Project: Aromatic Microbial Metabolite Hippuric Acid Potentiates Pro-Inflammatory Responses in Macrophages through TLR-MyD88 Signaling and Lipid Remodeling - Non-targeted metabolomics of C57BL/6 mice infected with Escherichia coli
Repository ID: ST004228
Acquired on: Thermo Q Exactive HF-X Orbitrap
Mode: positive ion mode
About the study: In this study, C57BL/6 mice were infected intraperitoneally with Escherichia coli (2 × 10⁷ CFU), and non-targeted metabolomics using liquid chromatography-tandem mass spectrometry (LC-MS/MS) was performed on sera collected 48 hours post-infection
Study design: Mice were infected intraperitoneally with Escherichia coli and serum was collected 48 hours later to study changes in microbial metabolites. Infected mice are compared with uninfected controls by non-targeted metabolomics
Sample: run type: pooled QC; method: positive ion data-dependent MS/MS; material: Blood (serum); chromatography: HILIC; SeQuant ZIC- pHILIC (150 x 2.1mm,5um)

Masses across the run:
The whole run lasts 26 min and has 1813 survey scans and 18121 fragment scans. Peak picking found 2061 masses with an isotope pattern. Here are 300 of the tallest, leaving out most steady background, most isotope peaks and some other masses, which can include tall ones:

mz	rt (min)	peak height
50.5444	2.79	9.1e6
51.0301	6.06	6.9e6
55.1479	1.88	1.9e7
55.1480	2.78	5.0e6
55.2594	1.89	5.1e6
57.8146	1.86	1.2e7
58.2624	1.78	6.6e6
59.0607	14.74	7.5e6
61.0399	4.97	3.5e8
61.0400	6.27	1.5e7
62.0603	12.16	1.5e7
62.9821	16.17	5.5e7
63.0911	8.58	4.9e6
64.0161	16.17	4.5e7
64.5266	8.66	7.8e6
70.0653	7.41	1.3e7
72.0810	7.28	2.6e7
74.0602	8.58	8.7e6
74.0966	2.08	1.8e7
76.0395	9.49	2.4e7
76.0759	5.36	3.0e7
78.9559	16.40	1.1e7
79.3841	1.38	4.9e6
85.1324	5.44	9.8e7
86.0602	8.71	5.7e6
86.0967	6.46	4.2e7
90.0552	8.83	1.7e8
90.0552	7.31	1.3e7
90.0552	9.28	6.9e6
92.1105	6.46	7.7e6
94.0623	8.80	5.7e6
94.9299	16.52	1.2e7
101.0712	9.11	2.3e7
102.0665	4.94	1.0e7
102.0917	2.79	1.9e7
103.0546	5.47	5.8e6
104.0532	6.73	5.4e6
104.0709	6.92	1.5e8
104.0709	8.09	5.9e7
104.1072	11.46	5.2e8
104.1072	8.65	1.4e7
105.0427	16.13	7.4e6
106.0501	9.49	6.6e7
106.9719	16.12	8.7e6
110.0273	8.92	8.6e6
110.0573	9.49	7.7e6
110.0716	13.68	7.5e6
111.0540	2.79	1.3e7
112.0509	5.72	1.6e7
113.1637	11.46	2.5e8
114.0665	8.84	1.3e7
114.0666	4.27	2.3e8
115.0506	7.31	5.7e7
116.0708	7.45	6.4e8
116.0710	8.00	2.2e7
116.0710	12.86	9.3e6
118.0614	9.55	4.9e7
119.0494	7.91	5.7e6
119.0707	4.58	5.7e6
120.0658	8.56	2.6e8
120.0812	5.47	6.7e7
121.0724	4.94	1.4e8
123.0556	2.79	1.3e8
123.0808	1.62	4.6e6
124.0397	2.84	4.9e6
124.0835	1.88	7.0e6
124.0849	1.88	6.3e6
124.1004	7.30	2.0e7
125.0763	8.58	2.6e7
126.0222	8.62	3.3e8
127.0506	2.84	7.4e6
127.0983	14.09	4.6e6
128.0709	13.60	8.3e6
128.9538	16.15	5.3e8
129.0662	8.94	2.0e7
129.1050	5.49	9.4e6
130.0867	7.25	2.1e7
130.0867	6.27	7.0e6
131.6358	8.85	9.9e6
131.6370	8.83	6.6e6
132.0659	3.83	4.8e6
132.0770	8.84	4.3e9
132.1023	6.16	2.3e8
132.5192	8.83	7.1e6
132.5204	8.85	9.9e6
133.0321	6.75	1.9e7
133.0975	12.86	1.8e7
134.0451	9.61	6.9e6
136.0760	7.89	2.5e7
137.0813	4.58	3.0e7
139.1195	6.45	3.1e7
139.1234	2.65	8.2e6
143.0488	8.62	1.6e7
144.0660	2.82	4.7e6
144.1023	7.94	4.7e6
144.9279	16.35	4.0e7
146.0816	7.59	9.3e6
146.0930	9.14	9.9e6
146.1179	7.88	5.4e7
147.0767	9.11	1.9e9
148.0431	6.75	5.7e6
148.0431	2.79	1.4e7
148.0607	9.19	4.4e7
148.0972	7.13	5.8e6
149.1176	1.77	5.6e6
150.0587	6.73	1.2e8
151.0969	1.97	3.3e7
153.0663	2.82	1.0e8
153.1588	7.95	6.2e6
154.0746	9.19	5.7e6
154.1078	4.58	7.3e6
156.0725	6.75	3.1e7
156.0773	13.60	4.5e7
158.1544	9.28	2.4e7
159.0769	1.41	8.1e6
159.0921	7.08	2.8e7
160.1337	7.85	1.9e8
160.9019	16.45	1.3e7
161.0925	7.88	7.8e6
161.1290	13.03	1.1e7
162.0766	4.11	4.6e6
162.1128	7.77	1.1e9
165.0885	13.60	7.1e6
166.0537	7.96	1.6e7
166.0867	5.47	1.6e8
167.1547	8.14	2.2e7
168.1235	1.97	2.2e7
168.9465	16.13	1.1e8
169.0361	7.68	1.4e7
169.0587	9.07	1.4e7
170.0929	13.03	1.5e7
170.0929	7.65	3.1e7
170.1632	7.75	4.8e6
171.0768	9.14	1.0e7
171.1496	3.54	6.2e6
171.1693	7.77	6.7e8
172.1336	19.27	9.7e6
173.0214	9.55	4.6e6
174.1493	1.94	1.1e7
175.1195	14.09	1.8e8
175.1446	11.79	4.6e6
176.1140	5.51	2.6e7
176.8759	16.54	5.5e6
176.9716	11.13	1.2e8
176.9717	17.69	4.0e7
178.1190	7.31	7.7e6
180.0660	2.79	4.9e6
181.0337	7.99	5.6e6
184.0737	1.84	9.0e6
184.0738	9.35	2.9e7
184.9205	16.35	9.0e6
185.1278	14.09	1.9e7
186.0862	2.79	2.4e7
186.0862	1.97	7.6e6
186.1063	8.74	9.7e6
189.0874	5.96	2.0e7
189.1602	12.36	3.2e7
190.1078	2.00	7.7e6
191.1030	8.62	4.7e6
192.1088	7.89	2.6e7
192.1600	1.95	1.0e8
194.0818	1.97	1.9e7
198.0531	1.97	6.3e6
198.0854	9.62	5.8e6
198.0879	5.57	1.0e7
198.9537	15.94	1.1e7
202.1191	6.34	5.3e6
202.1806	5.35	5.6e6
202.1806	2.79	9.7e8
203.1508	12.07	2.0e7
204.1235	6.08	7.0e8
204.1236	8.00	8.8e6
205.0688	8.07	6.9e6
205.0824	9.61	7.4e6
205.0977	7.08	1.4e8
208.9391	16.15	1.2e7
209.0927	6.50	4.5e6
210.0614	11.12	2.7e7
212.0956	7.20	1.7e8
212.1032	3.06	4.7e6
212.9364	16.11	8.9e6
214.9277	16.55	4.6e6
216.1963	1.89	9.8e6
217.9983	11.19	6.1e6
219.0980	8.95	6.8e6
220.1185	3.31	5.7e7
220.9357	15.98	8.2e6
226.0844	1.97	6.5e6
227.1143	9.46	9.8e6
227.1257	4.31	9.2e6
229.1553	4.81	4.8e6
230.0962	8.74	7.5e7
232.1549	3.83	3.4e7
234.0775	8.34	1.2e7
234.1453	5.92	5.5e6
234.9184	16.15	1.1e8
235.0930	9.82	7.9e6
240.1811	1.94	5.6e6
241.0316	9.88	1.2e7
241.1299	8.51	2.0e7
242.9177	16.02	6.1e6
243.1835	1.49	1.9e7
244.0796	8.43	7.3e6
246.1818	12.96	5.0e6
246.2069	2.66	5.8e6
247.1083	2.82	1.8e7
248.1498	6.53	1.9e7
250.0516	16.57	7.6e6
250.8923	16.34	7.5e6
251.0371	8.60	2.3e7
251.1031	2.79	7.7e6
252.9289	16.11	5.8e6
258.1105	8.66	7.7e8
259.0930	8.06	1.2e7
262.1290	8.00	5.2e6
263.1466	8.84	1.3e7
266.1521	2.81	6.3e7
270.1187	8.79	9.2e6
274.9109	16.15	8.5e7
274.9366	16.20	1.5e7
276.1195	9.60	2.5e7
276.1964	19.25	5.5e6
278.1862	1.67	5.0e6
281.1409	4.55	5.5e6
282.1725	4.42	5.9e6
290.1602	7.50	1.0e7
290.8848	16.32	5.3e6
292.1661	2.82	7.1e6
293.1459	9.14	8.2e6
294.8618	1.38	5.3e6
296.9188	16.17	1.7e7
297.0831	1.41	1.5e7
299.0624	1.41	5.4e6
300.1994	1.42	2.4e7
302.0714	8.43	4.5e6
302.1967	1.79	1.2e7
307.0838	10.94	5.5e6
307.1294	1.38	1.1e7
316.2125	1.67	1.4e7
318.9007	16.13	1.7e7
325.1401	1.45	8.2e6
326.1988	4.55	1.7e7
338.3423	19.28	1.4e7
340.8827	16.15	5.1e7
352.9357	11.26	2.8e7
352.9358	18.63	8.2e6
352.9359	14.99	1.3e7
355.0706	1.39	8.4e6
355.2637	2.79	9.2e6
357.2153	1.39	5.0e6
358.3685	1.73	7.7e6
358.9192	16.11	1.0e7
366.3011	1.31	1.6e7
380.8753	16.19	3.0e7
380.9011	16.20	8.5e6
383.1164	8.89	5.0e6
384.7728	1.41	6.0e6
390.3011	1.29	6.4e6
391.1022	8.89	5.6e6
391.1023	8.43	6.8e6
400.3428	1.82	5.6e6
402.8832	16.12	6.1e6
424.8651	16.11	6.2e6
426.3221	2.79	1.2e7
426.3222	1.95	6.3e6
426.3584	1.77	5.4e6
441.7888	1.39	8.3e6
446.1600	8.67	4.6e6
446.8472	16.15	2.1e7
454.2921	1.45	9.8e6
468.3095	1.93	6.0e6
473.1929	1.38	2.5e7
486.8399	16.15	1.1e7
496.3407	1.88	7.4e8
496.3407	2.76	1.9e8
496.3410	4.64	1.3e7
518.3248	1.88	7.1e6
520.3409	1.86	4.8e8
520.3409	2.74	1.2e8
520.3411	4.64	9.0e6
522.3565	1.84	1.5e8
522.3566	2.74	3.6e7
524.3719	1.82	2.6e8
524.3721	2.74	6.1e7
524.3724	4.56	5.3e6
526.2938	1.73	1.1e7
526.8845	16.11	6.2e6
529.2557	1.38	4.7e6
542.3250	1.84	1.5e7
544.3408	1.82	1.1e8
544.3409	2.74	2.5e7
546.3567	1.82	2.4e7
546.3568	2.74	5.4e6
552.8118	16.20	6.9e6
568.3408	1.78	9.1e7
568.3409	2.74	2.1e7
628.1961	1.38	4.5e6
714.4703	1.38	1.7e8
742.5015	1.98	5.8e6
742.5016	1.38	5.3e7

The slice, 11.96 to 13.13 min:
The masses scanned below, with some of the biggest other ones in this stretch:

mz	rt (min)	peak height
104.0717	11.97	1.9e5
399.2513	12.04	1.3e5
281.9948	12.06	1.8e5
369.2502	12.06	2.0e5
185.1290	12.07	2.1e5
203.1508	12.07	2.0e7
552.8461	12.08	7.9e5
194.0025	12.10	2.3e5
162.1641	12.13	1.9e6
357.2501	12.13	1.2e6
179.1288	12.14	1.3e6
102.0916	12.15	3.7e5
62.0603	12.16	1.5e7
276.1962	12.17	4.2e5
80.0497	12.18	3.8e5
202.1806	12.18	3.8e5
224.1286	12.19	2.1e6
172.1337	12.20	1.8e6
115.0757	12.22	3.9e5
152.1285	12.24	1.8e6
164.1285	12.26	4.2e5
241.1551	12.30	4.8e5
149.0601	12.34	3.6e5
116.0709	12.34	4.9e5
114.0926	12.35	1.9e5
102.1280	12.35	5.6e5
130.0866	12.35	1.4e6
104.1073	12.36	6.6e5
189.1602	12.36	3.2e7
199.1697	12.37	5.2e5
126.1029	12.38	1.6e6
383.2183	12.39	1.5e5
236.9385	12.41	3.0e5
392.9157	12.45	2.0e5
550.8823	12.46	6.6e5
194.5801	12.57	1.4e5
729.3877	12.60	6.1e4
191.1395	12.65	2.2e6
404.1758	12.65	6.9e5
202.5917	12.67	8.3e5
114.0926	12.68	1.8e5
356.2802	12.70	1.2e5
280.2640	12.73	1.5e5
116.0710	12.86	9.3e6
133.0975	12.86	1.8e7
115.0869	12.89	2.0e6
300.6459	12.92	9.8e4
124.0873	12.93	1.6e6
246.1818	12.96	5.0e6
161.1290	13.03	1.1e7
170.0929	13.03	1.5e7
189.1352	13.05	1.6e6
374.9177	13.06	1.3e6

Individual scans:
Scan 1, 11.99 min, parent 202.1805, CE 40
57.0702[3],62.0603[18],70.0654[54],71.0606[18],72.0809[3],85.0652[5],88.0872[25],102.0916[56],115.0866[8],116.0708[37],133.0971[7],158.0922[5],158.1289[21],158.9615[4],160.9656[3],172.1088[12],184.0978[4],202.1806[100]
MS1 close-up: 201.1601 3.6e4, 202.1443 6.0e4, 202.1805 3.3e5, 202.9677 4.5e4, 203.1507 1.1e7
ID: [M+H]+ of C11H23NO2; a weak lead is 4-Hydroxy-1-(2-hydroxyethyl)-2,2,6,6-tetramethylpiperidine, CC1(C)CC(O)CC(C)(C)N1CCO or something close to it. Confidence 0.61.
Ranked candidates for C11H23NO2 [M+H]+:
- 44% 4-Hydroxy-1-(2-hydroxyethyl)-2,2,6,6-tetramethylpiperidine, CC1(C)CC(O)CC(C)(C)N1CCO
- 5% 1-hydroxy-2,2,6-trimethyl-6-propylpiperidin-4-ol, CCCC1(C)CC(O)CC(C)(C)N1O
- 4% 1-(2-hydroxyethyl)-2,2,5,5-tetramethylpiperidin-4-ol, CC1(C)CN(CCO)C(C)(C)CC1O
- 4% 1-(methoxymethyl)-2,2,6,6-tetramethylpiperidin-4-ol, COCN1C(C)(C)CC(O)CC1(C)C
- 43% not listed
Peak formulas, by exact mass:
- 57.0702 C4H9+ (loss of C7H15NO2)
- 62.0603 C2H8NO+ (loss of C9H16O)
- 70.0654 C4H8N+ (loss of C7H16O2)
- 72.0809 C4H10N+ (loss of C7H14O2)
- 85.0652 C5H9O+ (loss of C6H15NO)
- 102.0916 C5H12NO+ (loss of C6H12O)
- 116.0708 C5H10NO2+ (loss of C6H14)
- 202.1806 C11H24NO2+ (precursor)

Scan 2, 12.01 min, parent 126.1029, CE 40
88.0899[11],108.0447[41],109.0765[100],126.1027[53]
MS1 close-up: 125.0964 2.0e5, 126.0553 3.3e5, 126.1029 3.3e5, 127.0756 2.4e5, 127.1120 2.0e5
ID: C6H12N3+; most likely C6H11N3 as [M+H]+. No structure assigned. Confidence 0.78. The spectrum may be mixed.
Ranked candidates for C6H11N3 [M+H]+:
- 36% 1-Methylhistamine, Cn1cnc(CCN)c1
- 13% 4-Methylhistamine, Cc1[nH]cnc1CCN
- 51% not listed
Peak formulas, by exact mass:
- 109.0765 C6H9N2+ (loss of NH3)
- 126.1027 C6H12N3+ (precursor)

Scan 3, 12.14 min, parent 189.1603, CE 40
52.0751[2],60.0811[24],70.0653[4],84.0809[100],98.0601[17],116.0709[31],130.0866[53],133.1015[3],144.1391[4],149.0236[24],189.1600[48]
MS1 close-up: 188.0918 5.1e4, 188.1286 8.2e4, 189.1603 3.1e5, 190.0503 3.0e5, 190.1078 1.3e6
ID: Ion formula C9H21N2O2+; adduct and structure open. Confidence 1.00. Class: Carboxylic acids and derivatives.
Peak formulas, by exact mass:
- 60.0811 C3H10N+ (loss of C6H11NO2)
- 70.0653 C4H8N+ (loss of C5H13NO2)
- 84.0809 C5H10N+ (loss of C4H11NO2)
- 98.0601 C5H8NO+
- 116.0709 C5H10NO2+ (loss of C4H11N)
- 130.0866 C6H12NO2+ (loss of C3H9N)
- 144.1391 C8H18NO+ (loss of CH3NO)
- 189.1600 C9H21N2O2+ (precursor)

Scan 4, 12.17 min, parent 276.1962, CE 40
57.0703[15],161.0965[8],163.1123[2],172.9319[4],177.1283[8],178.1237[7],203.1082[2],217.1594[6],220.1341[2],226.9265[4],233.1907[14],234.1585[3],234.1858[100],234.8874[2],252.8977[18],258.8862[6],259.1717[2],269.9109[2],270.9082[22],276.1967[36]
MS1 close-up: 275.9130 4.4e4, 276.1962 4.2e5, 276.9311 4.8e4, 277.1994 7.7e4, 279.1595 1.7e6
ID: Ion formula C17H26NO2+; adduct and structure open. Confidence 0.93.
Ranked candidates for C17H25NO2 [M+H]+:
- 10% CC(C)(C)c1cc(C2CC(=O)N2)cc(C(C)(C)C)c1O (in silico)
- 3% 3-(3,5-ditert-butyl-2-hydroxyphenyl)prop-2-enamide, CC(C)(C)c1cc(C=CC(N)=O)c(O)c(C(C)(C)C)c1
- 87% not listed
Peak formulas, by exact mass:
- 57.0703 C4H9+
- 161.0965 C11H13O+ (loss of C6H13NO)
- 177.1283 C12H17O+ (loss of C5H9NO)
- 178.1237 C11H16NO+ (loss of C6H10O)
- 217.1594 C15H21O+ (loss of C2H5NO)
- 233.1907 C16H25O+ (loss of HNCO)
- 234.1858 C15H24NO+ (loss of C2H2O)
- 276.1967 C17H26NO2+ (precursor)

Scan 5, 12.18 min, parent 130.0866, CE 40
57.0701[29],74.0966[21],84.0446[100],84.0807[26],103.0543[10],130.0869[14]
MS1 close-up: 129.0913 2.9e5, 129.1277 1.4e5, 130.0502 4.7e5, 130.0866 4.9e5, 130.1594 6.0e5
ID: Ion formula C6H12NO2+; adduct and structure open. Possibly formed in the source. Confidence 1.00.
Peak formulas, by exact mass:
- 57.0701 C4H9+ (loss of C2H3NO2)
- 74.0966 C4H12N+ (loss of C2O2)
- 84.0446 C4H6NO+ (loss of C2H6O)
- 84.0807 C5H10N+ (loss of CH2O2)
- 130.0869 C6H12NO2+ (precursor)

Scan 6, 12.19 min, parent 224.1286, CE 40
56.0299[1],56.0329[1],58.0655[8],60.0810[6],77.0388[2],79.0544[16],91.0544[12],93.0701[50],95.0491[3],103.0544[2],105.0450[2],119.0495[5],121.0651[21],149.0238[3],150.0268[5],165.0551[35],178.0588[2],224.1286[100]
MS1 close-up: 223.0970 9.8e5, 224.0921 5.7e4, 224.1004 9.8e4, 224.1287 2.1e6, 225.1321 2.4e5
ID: Ion formula C12H18NO3+; adduct and structure open. Confidence 1.00.
Ranked candidates for C12H18NO3 [M]+:
- 10% tyrosine betaine, C[N+](C)(C)C(Cc1ccc(O)cc1)C(=O)O
- 5% C[N+](C)(C)CC(OC(=O)O)c1ccccc1 (in silico)
- 85% not listed
Peak formulas, by exact mass:
- 58.0655 C3H8N+ (loss of C9H10O3)
- 60.0810 C3H10N+ (loss of C9H8O3)
- 79.0544 C6H7+ (loss of C6H11NO3)
- 91.0544 C7H7+ (loss of C5H11NO3)
- 93.0701 C7H9+ (loss of C5H9NO3)
- 95.0491 C6H7O+ (loss of C6H11NO2)
- 119.0495 C8H7O+ (loss of C4H11NO2)
- 121.0651 C8H9O+ (loss of C4H9NO2)
- 165.0551 C9H9O3+ (loss of C3H9N)
- 224.1286 C12H18NO3+ (precursor)

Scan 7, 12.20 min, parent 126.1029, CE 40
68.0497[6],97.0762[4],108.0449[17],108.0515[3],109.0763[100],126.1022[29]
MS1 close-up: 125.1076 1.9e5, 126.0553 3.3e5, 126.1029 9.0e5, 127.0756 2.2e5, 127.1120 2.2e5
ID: Ion formula C6H12N3+; adduct and structure open. Confidence 1.00. Class: Organonitrogen compounds.
Peak formulas, by exact mass:
- 68.0497 C4H6N+ (loss of C2H6N2)
- 97.0762 C5H9N2+ (loss of CH3N)
- 109.0763 C6H9N2+ (loss of NH3)
- 126.1022 C6H12N3+ (precursor)

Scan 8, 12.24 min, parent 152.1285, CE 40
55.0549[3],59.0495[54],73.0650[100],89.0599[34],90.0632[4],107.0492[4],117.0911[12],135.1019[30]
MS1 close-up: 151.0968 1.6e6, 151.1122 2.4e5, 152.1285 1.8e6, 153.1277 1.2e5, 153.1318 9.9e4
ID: C6H18NO3+; most likely C6H14O3 as [M+NH4]+. No structure assigned. Confidence 0.97. Class: Organooxygen compounds.
Ranked candidates for C6H14O3 [M+NH4]+:
- 60% 2-(2-Ethoxyethoxy)ethanol, CCOCCOCCO
- 40% not listed
Peak formulas, by exact mass:
- 59.0495 C3H7O+
- 73.0650 C4H9O+
- 89.0599 C4H9O2+
- 117.0911 C6H13O2+ (loss of H2O + NH3)
- 135.1019 C6H15O3+ (loss of NH3)

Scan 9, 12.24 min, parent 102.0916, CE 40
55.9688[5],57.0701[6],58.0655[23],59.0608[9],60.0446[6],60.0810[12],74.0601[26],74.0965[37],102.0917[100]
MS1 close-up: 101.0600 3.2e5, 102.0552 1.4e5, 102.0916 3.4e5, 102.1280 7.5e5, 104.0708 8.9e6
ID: Ion formula C5H12NO+; adduct and structure open. Possibly formed in the source. Confidence 0.94.
Peak formulas, by exact mass:
- 57.0701 C4H9+ (loss of CH3NO)
- 58.0655 C3H8N+ (loss of C2H4O)
- 60.0446 C2H6NO+ (loss of C3H6)
- 60.0810 C3H10N+ (loss of C2H2O)
- 74.0601 C3H8NO+ (loss of C2H4)
- 74.0965 C4H12N+ (loss of CO)
- 102.0917 C5H12NO+ (precursor)

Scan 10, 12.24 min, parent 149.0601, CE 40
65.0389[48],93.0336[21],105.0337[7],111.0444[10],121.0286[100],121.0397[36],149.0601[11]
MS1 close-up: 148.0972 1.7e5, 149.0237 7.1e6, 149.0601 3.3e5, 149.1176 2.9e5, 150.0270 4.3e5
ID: Ion formula C9H9O2+; adduct and structure open. Confidence 1.00.
Ranked candidates for C9H10O3 [M+H-H2O]+:
- 20% Ethyl salicylate, CCOC(=O)c1ccccc1O
- 3% 2-Ethoxybenzoic acid, CCOc1ccccc1C(=O)O
- 77% not listed
Peak formulas, by exact mass:
- 65.0389 C5H5+ (loss of C4H4O2)
- 93.0336 C6H5O+ (loss of C3H4O)
- 105.0337 C7H5O+ (loss of C2H4O)
- 111.0444 C6H7O2+ (loss of C3H2)
- 121.0286 C7H5O2+ (loss of C2H4)
- 149.0601 C9H9O2+ (precursor)

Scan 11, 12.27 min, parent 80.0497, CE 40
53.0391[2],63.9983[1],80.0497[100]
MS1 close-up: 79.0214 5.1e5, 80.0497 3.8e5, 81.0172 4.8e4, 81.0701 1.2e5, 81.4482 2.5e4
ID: Ion formula C5H6N+; adduct and structure open. Confidence 0.99.
Peak formulas, by exact mass:
- 53.0391 C4H5+ (loss of HCN)
- 80.0497 C5H6N+ (precursor)

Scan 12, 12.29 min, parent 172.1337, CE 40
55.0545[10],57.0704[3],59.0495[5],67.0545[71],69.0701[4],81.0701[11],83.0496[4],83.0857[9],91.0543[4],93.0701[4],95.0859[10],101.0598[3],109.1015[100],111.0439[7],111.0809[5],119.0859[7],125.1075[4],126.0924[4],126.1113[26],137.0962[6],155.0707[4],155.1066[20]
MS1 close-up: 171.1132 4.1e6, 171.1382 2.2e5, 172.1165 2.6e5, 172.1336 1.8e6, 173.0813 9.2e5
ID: Ion formula C9H18NO2+; adduct and structure open. Confidence 1.00.
Peak formulas, by exact mass:
- 55.0545 C4H7+ (loss of C5H11NO2)
- 59.0495 C3H7O+ (loss of C6H11NO)
- 67.0545 C5H7+ (loss of C4H11NO2)
- 81.0701 C6H9+ (loss of C3H9NO2)
- 83.0857 C6H11+ (loss of C3H7NO2)
- 91.0543 C7H7+
- 93.0701 C7H9+
- 95.0859 C7H11+ (loss of C2H7NO2)
- 109.1015 C8H13+ (loss of CH5NO2)
- 111.0809 C7H11O+ (loss of C2H7NO)
- 119.0859 C9H11+ (loss of 2 H2O + NH3)
- 137.0962 C9H13O+ (loss of H2O + NH3)
- 155.1066 C9H15O2+ (loss of NH3)

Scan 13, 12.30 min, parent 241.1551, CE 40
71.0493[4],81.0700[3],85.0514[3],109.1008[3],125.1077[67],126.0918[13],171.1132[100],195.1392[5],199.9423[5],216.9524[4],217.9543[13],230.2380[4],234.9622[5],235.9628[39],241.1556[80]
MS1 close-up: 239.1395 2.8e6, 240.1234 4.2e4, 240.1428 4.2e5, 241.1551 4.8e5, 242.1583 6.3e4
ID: Ion formula C12H21N2O3+; adduct and structure open. Confidence 0.91. Class: Carboxylic acids and derivatives.
Peak formulas, by exact mass:
- 71.0493 C4H7O+ (loss of C8H14N2O2)
- 125.1077 C7H13N2+ (loss of C5H8O3)
- 126.0918 C7H12NO+ (loss of C5H9NO2)
- 171.1132 C8H15N2O2+ (loss of C4H6O)
- 241.1556 C12H21N2O3+ (precursor)

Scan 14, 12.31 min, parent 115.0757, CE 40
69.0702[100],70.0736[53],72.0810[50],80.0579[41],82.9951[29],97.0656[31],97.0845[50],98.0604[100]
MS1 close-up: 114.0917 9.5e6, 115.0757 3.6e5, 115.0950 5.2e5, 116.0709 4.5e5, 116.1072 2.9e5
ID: C6H11O2+; most likely C6H10O2 as [M+H]+. No structure assigned. The spectrum may be mixed.

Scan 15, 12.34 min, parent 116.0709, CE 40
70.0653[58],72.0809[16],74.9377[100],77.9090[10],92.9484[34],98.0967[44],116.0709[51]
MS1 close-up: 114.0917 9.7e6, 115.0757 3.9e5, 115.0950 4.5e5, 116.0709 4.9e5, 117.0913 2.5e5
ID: Ion formula C5H10NO2+; adduct and structure open. Possibly formed in the source.

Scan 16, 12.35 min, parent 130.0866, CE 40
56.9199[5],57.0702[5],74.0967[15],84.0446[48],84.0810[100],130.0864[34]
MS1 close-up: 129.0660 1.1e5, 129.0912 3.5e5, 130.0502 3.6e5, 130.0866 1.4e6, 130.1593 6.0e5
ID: Ion formula C6H12NO2+; adduct and structure open. Possibly formed in the source. Confidence 1.00.
Peak formulas, by exact mass:
- 57.0702 C4H9+ (loss of C2H3NO2)
- 74.0967 C4H12N+ (loss of C2O2)
- 84.0446 C4H6NO+ (loss of C2H6O)
- 84.0810 C5H10N+ (loss of CH2O2)
- 130.0864 C6H12NO2+ (precursor)

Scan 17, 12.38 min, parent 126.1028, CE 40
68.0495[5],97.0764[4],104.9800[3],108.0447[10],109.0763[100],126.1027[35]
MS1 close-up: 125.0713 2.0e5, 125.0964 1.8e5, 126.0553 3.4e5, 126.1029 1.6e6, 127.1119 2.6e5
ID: Ion formula C6H12N3+; adduct and structure open. Confidence 1.00.
Peak formulas, by exact mass:
- 68.0495 C4H6N+ (loss of C2H6N2)
- 97.0764 C5H9N2+ (loss of CH3N)
- 109.0763 C6H9N2+ (loss of NH3)
- 126.1027 C6H12N3+ (precursor)

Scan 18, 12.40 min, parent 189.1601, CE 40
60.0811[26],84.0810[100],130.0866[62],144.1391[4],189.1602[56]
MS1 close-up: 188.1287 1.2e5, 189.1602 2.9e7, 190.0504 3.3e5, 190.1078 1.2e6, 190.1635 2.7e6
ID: Ion formula C9H21N2O2+; adduct and structure open. Confidence 1.00. Class: Carboxylic acids and derivatives.
Peak formulas, by exact mass:
- 60.0811 C3H10N+ (loss of C6H11NO2)
- 84.0810 C5H10N+ (loss of C4H11NO2)
- 130.0866 C6H12NO2+ (loss of C3H9N)
- 144.1391 C8H18NO+ (loss of CH3NO)
- 189.1602 C9H21N2O2+ (precursor)

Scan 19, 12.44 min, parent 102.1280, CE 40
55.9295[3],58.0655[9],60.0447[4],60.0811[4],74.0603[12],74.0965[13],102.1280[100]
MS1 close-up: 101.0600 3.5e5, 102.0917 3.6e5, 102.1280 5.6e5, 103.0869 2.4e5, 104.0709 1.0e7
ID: Likely Triethylamine, CCN(CC)CC (C6H15N, [M+H]+). Confidence 0.76. Class: Organonitrogen compounds. This scan alone may not settle the call.
Ranked candidates for C6H15N [M+H]+:
- 76% Triethylamine, CCN(CC)CC
- 24% not listed
Peak formulas, by exact mass:
- 58.0655 C3H8N+ (loss of C3H8)
- 60.0811 C3H10N+ (loss of C3H6)
- 74.0965 C4H12N+ (loss of C2H4)
- 102.1280 C6H16N+ (precursor)

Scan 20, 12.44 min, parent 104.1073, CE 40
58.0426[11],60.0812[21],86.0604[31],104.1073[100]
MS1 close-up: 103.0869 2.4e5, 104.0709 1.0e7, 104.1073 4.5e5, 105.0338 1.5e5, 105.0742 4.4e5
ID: Best ion formula, uncertain: C5H14NO+. The spectrum may be mixed.

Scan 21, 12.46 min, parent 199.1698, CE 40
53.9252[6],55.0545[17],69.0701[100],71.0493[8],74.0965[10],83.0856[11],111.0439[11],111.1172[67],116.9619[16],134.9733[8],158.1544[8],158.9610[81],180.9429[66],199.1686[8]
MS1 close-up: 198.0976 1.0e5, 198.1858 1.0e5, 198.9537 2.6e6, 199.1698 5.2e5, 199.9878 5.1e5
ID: Ion formula C12H23O2+; adduct and structure open. Confidence 0.97.
Peak formulas, by exact mass:
- 55.0545 C4H7+ (loss of C8H16O2)
- 69.0701 C5H9+ (loss of C7H14O2)
- 71.0493 C4H7O+ (loss of C8H16O)
- 83.0856 C6H11+ (loss of C6H12O2)
- 111.1172 C8H15+ (loss of C4H8O2)
- 199.1686 C12H23O2+ (precursor)

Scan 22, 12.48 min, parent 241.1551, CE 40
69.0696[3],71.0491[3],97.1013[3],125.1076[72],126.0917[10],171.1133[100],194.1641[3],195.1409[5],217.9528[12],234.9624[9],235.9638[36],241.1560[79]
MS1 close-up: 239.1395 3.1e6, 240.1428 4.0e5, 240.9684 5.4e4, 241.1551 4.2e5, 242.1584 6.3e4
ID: Best ion formula, uncertain: C12H21N2O3+. Confidence 0.64.
Peak formulas, by exact mass:
- 125.1076 C7H13N2+ (loss of C5H8O3)
- 126.0917 C7H12NO+ (loss of C5H9NO2)
- 171.1133 C8H15N2O2+ (loss of C4H6O)
- 241.1560 C12H21N2O3+ (precursor)

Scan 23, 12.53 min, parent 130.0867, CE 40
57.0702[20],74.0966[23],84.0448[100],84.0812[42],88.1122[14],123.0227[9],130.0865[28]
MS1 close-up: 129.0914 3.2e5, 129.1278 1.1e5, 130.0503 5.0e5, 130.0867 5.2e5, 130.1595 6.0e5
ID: Ion formula C6H12NO2+; adduct and structure open. Possibly formed in the source. Confidence 1.00.
Peak formulas, by exact mass:
- 57.0702 C4H9+ (loss of C2H3NO2)
- 74.0966 C4H12N+ (loss of C2O2)
- 84.0448 C4H6NO+ (loss of C2H6O)
- 84.0812 C5H10N+ (loss of CH2O2)
- 130.0865 C6H12NO2+ (precursor)

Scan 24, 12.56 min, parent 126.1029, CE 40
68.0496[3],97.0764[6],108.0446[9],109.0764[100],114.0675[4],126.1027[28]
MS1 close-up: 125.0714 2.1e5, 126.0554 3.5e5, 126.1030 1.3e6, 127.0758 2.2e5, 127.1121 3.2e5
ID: Ion formula C6H12N3+; adduct and structure open. Confidence 1.00. Class: Organonitrogen compounds.
Peak formulas, by exact mass:
- 97.0764 C5H9N2+ (loss of CH3N)
- 109.0764 C6H9N2+ (loss of NH3)
- 126.1027 C6H12N3+ (precursor)

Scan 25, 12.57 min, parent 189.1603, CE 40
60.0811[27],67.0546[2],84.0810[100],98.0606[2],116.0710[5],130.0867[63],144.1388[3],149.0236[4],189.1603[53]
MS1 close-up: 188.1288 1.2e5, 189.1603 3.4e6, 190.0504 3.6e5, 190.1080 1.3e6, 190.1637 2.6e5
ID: Ion formula C9H21N2O2+; adduct and structure open. Confidence 1.00. Class: Carboxylic acids and derivatives.
Peak formulas, by exact mass:
- 60.0811 C3H10N+ (loss of C6H11NO2)
- 84.0810 C5H10N+ (loss of C4H11NO2)
- 116.0710 C5H10NO2+ (loss of C4H11N)
- 130.0867 C6H12NO2+ (loss of C3H9N)
- 189.1603 C9H21N2O2+ (precursor)

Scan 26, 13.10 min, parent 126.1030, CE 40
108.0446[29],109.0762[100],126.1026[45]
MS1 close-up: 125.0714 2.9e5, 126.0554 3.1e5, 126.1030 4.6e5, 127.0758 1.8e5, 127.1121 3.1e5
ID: C6H12N3+; most likely C6H11N3 as [M+H]+. No structure assigned. Confidence 0.79.
Ranked candidates for C6H11N3 [M+H]+:
- 13% 1-Methylhistamine, Cn1cnc(CCN)c1
- 9% 4-Methylhistamine, Cc1[nH]cnc1CCN
- 78% not listed
Peak formulas, by exact mass:
- 109.0762 C6H9N2+ (loss of NH3)
- 126.1026 C6H12N3+ (precursor)

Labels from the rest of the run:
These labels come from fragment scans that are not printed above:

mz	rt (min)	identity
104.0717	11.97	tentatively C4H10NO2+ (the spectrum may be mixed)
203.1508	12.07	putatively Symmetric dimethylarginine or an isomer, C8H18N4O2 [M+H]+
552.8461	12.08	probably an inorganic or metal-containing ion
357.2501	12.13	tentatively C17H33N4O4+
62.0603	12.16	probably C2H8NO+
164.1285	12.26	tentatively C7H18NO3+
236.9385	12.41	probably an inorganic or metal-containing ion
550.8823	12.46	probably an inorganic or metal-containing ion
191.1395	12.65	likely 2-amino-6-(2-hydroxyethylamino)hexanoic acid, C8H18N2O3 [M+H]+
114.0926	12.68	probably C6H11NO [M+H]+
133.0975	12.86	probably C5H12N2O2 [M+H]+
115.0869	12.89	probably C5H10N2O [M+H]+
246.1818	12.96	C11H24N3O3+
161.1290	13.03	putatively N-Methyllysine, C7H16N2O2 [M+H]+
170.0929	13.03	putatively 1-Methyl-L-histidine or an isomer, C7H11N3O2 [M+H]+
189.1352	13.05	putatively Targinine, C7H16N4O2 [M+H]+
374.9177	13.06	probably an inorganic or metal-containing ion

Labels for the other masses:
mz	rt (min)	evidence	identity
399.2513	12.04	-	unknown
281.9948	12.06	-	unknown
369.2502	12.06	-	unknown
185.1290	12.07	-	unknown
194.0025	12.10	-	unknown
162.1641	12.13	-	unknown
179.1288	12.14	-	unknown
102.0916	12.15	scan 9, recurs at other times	C5H12NO+ (perhaps background, or a peak's tail)
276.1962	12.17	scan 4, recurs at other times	C17H26NO2+ (perhaps background, or a peak's tail)
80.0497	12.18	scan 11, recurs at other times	C5H6N+ (perhaps background, or a peak's tail)
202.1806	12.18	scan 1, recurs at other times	tentatively 4-Hydroxy-1-(2-hydroxyethyl)-2,2,6,6-tetramethylpiperidine or an isomer, C11H23NO2 [M+H]+, usually a lab contaminant (perhaps background, or a peak's tail)
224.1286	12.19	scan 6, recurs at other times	C12H18NO3+ (perhaps background, or a peak's tail)
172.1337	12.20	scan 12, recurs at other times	C9H18NO2+ (perhaps background, or a peak's tail)
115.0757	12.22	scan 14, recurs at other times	probably C6H10O2 [M+H]+ (the spectrum may be mixed) (perhaps background, or a peak's tail)
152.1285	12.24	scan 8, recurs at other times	probably C6H14O3 [M+NH4]+ (perhaps background, or a peak's tail)
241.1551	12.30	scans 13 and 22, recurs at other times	C12H21N2O3+ (perhaps background, or a peak's tail)
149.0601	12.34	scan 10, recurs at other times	C9H9O2+ (perhaps background, or a peak's tail)
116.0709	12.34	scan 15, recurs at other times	probably C5H10NO2+ (perhaps background, or a peak's tail)
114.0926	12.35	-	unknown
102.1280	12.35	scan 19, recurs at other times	likely Triethylamine, C6H15N [M+H]+, usually a lab contaminant (perhaps background, or a peak's tail)
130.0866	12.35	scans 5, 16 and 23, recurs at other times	C6H12NO2+ (perhaps background, or a peak's tail)
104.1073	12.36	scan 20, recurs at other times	tentatively C5H14NO+ (the spectrum may be mixed) (perhaps background, or a peak's tail)
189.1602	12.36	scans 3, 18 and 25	C9H21N2O2+
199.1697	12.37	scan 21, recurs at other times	C12H23O2+ (perhaps background, or a peak's tail)
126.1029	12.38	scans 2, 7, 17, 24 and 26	probably C6H11N3 [M+H]+ (the spectrum may be mixed)
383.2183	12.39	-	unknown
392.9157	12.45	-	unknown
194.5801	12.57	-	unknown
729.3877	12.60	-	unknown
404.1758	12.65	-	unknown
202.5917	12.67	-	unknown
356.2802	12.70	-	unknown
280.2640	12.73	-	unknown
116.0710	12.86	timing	probably [M+H-NH3]+ of the molecule that gives 133.0975 (C5H12N2O2)
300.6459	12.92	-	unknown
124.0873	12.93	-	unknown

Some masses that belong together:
- At 12.86 min, 2 masses probably come from one molecule, C5H12N2O2: 133.0975 [M+H]+ and 116.0710 [M+H-NH3]+.